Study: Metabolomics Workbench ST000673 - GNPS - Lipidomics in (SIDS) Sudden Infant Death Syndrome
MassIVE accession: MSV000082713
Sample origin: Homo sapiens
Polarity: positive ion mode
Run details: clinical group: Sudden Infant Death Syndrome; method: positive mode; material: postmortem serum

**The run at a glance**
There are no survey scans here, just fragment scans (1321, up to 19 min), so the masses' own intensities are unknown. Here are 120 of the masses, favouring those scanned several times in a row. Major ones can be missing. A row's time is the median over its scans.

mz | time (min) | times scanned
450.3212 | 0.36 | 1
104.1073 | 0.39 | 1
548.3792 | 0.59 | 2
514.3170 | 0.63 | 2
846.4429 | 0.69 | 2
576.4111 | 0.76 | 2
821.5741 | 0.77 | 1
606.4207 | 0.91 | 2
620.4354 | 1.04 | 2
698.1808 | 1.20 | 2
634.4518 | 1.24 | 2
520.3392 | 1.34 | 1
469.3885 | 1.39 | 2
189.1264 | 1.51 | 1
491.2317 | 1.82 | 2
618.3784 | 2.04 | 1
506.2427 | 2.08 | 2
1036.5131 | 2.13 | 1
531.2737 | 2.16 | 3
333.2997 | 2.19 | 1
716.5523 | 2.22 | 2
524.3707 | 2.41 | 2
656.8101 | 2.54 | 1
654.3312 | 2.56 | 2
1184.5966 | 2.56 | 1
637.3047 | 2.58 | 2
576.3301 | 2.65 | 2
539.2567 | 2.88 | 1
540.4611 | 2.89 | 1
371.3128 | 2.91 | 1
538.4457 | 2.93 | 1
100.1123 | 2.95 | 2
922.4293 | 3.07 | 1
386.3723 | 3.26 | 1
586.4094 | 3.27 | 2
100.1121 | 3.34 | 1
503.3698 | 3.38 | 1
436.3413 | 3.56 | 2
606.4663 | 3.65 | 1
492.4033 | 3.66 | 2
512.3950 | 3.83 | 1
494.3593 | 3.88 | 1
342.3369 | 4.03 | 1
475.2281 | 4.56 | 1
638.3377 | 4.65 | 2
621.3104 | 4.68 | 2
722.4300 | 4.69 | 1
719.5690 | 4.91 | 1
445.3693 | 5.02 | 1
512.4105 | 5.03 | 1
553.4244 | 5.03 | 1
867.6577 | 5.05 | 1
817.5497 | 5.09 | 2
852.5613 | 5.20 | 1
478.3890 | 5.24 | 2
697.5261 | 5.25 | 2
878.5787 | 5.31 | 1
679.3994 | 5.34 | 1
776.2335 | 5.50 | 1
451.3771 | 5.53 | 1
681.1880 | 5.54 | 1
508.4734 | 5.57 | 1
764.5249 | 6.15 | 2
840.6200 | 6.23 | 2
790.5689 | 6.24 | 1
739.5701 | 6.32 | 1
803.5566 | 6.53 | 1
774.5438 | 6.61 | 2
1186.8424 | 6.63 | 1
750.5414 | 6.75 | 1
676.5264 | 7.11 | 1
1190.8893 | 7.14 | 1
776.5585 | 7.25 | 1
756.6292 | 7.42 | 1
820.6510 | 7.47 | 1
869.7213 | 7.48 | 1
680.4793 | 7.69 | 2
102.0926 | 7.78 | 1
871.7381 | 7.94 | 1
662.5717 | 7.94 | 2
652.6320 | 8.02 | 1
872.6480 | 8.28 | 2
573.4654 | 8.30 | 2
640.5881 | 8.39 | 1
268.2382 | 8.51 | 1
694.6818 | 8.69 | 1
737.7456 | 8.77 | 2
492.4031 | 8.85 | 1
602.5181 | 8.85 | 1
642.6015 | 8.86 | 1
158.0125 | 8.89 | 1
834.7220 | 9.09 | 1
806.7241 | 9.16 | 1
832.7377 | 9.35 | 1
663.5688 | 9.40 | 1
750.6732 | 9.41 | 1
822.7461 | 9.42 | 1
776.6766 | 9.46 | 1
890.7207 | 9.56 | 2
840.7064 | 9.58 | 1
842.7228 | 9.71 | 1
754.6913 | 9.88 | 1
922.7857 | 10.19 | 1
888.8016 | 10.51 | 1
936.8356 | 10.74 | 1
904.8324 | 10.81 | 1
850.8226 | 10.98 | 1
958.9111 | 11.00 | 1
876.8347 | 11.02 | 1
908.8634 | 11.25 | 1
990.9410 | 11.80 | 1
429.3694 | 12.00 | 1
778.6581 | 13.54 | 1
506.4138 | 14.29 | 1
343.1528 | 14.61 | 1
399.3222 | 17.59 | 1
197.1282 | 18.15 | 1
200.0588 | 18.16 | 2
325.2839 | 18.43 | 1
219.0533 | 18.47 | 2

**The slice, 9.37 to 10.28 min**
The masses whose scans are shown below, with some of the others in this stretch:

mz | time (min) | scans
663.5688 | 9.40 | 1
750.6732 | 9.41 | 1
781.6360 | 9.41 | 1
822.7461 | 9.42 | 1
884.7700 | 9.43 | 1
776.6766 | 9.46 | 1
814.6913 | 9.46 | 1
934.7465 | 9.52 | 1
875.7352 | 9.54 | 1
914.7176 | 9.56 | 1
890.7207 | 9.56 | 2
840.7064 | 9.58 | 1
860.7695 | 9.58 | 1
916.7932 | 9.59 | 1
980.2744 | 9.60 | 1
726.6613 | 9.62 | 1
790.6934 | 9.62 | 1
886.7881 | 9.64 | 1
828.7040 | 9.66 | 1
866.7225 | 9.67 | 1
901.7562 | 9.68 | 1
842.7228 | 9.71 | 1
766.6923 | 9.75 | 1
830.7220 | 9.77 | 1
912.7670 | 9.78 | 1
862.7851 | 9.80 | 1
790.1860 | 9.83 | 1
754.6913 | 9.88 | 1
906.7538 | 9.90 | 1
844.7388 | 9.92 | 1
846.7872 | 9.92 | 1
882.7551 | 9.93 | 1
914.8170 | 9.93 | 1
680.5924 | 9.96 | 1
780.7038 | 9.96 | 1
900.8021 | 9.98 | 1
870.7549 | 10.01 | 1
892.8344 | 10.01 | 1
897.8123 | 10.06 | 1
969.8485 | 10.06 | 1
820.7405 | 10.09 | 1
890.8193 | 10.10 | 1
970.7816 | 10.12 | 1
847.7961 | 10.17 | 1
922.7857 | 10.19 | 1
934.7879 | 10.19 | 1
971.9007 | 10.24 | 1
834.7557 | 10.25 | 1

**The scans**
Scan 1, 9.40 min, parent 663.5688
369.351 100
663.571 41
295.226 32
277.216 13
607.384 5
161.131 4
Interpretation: C45H75O3+; most likely C45H74O3 as [M+H]+. No structure assigned. Likely class: Steroids and steroid derivatives.
Annotated peaks:
  663.571 precursor
  369.351 C27H45+
  295.226 C18H31O3+
  277.216 C18H29O2+
Structure candidates for C45H74O3 [M+H]+, most likely first:
  CCCCCc1oc(CCCCCCC(=O)OC2CCC3(C)C(=CCC4C3CCC3(C)C(C(C)CCCC(C)C)CCC43)C2)c(C)c1C: 0.14
  none of these: 0.86

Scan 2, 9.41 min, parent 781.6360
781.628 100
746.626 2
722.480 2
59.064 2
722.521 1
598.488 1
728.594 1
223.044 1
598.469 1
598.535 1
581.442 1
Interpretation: Best ion formula, uncertain: C48H86NaO6+. This ion alone may not settle the call.

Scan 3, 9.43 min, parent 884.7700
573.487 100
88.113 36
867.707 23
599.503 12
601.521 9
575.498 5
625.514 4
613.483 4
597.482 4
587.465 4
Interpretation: Best ion formula, uncertain: C56H102NO6+.
Annotated peaks:
  613.483 C39H65O5+
  601.521 C39H69O4+
  599.503 C39H67O4+
  573.487 C37H65O4+

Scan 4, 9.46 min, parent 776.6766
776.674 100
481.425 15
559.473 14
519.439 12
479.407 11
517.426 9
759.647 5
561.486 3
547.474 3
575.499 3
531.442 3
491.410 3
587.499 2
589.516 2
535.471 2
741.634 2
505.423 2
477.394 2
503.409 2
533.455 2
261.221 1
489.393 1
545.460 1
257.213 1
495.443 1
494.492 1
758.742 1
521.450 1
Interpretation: Level 3: TG 45:3 | C48H86O6 | [M+NH4]+. Sum composition; the individual chains are not resolved.
Annotated peaks:
  776.674 precursor
  759.647 C48H87O6+ (NH3 lost)
  589.516 C38H69O4+
  561.486 C36H65O4+
  559.473 C36H63O4+
  547.474 C35H63O4+
  535.471 C34H63O4+
  533.455 C34H61O4+
  531.442 C34H59O4+
  519.439 C33H59O4+
  517.426 C33H57O4+
  505.423 C32H57O4+
  503.409 C32H55O4+
  495.443 C31H59O4+
  494.492 C32H64NO2+
  491.410 C31H55O4+
  489.393 C31H53O4+
  481.425 C30H57O4+
  479.407 C30H55O4+
  477.394 C30H53O4+
  261.221 C18H29O+
  257.213 C15H29O3+

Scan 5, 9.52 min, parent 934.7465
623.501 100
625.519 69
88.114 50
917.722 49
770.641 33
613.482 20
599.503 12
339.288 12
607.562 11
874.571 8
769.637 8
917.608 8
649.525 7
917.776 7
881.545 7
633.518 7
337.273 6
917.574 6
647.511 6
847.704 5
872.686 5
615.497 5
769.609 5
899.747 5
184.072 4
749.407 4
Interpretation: C59H100NO7+; most likely C59H96O7 as [M+NH4]+. No structure assigned. Likely class: Glycerolipids.
Annotated peaks:
  917.722 C59H97O7+ (NH3 lost)
  625.519 C41H69O4+
  623.501 C41H67O4+
  615.497 C39H67O5+
  613.482 C39H65O5+
  599.503 C39H67O4+
  339.288 C21H39O3+
  337.273 C21H37O3+

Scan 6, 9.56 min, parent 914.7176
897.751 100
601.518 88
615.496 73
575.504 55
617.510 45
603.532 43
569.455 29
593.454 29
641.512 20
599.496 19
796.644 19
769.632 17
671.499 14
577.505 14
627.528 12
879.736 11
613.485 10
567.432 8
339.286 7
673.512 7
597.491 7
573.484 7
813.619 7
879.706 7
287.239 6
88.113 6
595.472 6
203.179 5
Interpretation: Lipid: TG 56:11 (C59H92O6, [M+NH4]+). Only the total of carbons and double bonds is known.
Annotated peaks:
  796.644 C50H86NO6+
  671.499 C45H67O4+
  641.512 C41H69O5+
  615.496 C39H67O5+
  603.532 C39H71O4+
  601.518 C39H69O4+
  595.472 C39H63O4+
  593.454 C39H61O4+
  577.505 C36H67NO4+•
  575.504 C37H67O4+
  569.455 C37H61O4+
  203.179 C15H23+

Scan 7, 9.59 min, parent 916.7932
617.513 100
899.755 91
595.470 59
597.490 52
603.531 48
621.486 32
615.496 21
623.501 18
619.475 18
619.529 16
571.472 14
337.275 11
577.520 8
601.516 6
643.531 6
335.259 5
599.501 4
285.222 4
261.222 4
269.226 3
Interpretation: C57H106NO7+; most likely C57H102O7 as [M+NH4]+. No structure assigned.

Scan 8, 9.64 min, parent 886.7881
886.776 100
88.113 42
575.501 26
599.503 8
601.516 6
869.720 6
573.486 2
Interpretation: Ion formula C56H104NO6+; adduct and structure open.

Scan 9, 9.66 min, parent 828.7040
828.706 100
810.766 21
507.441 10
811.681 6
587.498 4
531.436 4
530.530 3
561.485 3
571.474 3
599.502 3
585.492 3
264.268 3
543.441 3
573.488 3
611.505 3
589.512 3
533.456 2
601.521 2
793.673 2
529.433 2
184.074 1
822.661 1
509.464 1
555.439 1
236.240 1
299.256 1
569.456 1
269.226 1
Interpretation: Best ion formula, uncertain: C52H94NO6+.
Annotated peaks:
  828.706 precursor
  811.681 C52H91O6+ (NH3 lost)
  793.673 C52H89O5+ (H2O + NH3 lost)
  611.505 C40H67O4+
  601.521 C39H69O4+
  599.502 C39H67O4+
  573.488 C37H65O4+
  571.474 C37H63O4+
  569.456 C37H61O4+
  561.485 C36H65O4+
  555.439 C36H59O4+
  543.441 C35H59O4+
  533.456 C34H61O4+
  530.530 C36H68NO+
  507.441 C32H59O4+
  269.226 C20H29+
  264.268 C18H34N+

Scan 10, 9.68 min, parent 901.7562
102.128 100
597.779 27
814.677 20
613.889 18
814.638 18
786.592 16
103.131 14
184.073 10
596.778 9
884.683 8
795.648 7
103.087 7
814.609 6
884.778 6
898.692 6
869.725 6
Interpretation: Small ions: 103.087 C4H11N2O+, 102.128 C6H16N+.

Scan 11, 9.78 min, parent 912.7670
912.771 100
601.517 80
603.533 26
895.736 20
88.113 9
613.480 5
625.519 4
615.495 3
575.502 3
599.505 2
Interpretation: Best ion formula, uncertain: C57H102NO7+.
Annotated peaks:
  912.771 precursor
  895.736 C57H99O7+ (NH3 lost)
  625.519 C41H69O4+
  613.480 C39H65O5+
  603.533 C39H71O4+
  601.517 C39H69O4+

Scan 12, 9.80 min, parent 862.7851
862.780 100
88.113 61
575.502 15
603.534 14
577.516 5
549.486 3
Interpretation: Ion formula C54H104NO6+; adduct and structure open.

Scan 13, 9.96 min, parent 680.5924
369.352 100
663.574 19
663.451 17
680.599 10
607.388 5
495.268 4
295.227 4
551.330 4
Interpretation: C45H78NO3+; most likely C45H74O3 as [M+NH4]+. No structure assigned. Likely class: Steroids and steroid derivatives.
Annotated peaks:
  680.599 precursor
  663.574 C45H75O3+ (NH3 lost)
  369.352 C27H45+
  295.227 C18H31O3+

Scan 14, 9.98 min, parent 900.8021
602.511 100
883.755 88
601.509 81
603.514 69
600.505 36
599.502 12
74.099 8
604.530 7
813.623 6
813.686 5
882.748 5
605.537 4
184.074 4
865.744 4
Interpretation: Ion formula C57H106NO6+; adduct and structure open.

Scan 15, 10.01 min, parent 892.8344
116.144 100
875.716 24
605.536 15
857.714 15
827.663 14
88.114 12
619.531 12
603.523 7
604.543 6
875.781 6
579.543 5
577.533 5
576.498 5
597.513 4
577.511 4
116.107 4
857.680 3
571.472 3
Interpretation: Best ion formula, uncertain: C56H110NO6+. Likely class: Glycerolipids.
Annotated peaks:
  605.536 C38H71NO4+•

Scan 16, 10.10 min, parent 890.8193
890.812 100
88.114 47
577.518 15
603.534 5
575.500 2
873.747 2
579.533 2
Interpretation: Ion formula C56H108NO6+; adduct and structure open.

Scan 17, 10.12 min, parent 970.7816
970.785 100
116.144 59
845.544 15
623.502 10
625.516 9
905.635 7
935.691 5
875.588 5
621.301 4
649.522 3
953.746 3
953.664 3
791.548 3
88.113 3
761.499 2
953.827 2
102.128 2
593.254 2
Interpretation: Best ion formula, uncertain: C63H104NO6+.
Annotated peaks:
  970.785 precursor
  625.516 C41H69O4+
  623.502 C41H67O4+

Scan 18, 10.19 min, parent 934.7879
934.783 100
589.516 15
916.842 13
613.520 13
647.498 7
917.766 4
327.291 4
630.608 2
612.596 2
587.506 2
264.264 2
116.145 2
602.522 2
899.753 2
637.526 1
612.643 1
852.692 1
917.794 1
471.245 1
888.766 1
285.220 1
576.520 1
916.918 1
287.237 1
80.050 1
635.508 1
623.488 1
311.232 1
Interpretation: Ion formula C60H104NO6+; adduct and structure open. Likely class: Glycerolipids. This scan alone may not settle the call.
Annotated peaks:
  934.783 precursor
  899.753 C60H99O5+ (H2O + NH3 lost)
  630.608 C46H78+•
  613.520 C40H69O4+
  612.643 C43H82N+
  612.596 C38H78NO4+
  589.516 C38H69O4+
  576.520 C33H70NO6+
  327.291 C20H39O3+
  287.237 C20H31O+
  285.220 C20H29O+

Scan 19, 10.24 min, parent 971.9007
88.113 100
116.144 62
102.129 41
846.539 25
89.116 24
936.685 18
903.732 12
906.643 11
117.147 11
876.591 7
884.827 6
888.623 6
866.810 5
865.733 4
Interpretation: Small ions: 116.144 C7H18N+, 102.129 C6H16N+.

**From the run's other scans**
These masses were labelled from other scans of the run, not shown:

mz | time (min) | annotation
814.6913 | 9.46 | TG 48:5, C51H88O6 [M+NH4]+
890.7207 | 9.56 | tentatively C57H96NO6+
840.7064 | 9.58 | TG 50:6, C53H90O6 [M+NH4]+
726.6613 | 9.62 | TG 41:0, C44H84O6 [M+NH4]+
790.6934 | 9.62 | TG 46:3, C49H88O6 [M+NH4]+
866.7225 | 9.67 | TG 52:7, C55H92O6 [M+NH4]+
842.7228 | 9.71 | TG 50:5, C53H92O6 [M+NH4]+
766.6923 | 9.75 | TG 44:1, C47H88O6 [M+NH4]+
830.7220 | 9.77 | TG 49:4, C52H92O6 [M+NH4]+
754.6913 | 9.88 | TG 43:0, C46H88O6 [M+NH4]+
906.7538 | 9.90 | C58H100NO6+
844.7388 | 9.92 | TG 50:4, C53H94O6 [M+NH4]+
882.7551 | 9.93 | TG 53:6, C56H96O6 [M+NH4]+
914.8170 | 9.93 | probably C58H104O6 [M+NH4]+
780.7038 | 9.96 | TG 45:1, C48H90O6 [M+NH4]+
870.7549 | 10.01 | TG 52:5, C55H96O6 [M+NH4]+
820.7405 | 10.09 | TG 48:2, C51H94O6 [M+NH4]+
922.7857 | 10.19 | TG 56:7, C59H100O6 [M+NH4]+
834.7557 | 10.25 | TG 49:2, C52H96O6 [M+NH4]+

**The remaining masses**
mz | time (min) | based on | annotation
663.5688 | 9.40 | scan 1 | probably C45H74O3 [M+H]+
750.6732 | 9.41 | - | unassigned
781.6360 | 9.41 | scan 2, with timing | probably [M+Na]+ of the molecule that gives 776.6766 (TG 45:3)
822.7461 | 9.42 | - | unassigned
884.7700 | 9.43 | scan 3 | tentatively C56H102NO6+
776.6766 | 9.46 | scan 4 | TG 45:3, C48H86O6 [M+NH4]+
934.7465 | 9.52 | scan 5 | probably C59H96O7 [M+NH4]+
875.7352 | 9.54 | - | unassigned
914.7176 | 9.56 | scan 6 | TG 56:11, C59H92O6 [M+NH4]+
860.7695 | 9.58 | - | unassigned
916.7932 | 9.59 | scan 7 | probably C57H102O7 [M+NH4]+
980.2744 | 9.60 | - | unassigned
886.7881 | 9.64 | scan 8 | probably C56H104NO6+
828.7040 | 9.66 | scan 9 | tentatively C52H94NO6+
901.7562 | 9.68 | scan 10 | unassigned
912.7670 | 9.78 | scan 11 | tentatively C57H102NO7+
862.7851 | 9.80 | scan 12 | probably C54H104NO6+
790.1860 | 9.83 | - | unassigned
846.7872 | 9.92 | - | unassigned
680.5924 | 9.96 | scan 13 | probably C45H74O3 [M+NH4]+
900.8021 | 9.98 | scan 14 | probably C57H106NO6+
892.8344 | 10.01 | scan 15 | tentatively C56H110NO6+
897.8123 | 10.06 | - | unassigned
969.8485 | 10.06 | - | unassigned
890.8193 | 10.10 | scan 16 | probably C56H108NO6+
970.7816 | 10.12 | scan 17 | tentatively C63H104NO6+
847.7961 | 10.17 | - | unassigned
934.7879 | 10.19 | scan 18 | probably C60H104NO6+
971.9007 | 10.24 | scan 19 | unassigned

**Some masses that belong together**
- At 9.46 min, 2 masses probably come from one molecule, TG 45:3 (C48H86O6): 776.6766 [M+NH4]+ and 781.6360 [M+Na]+.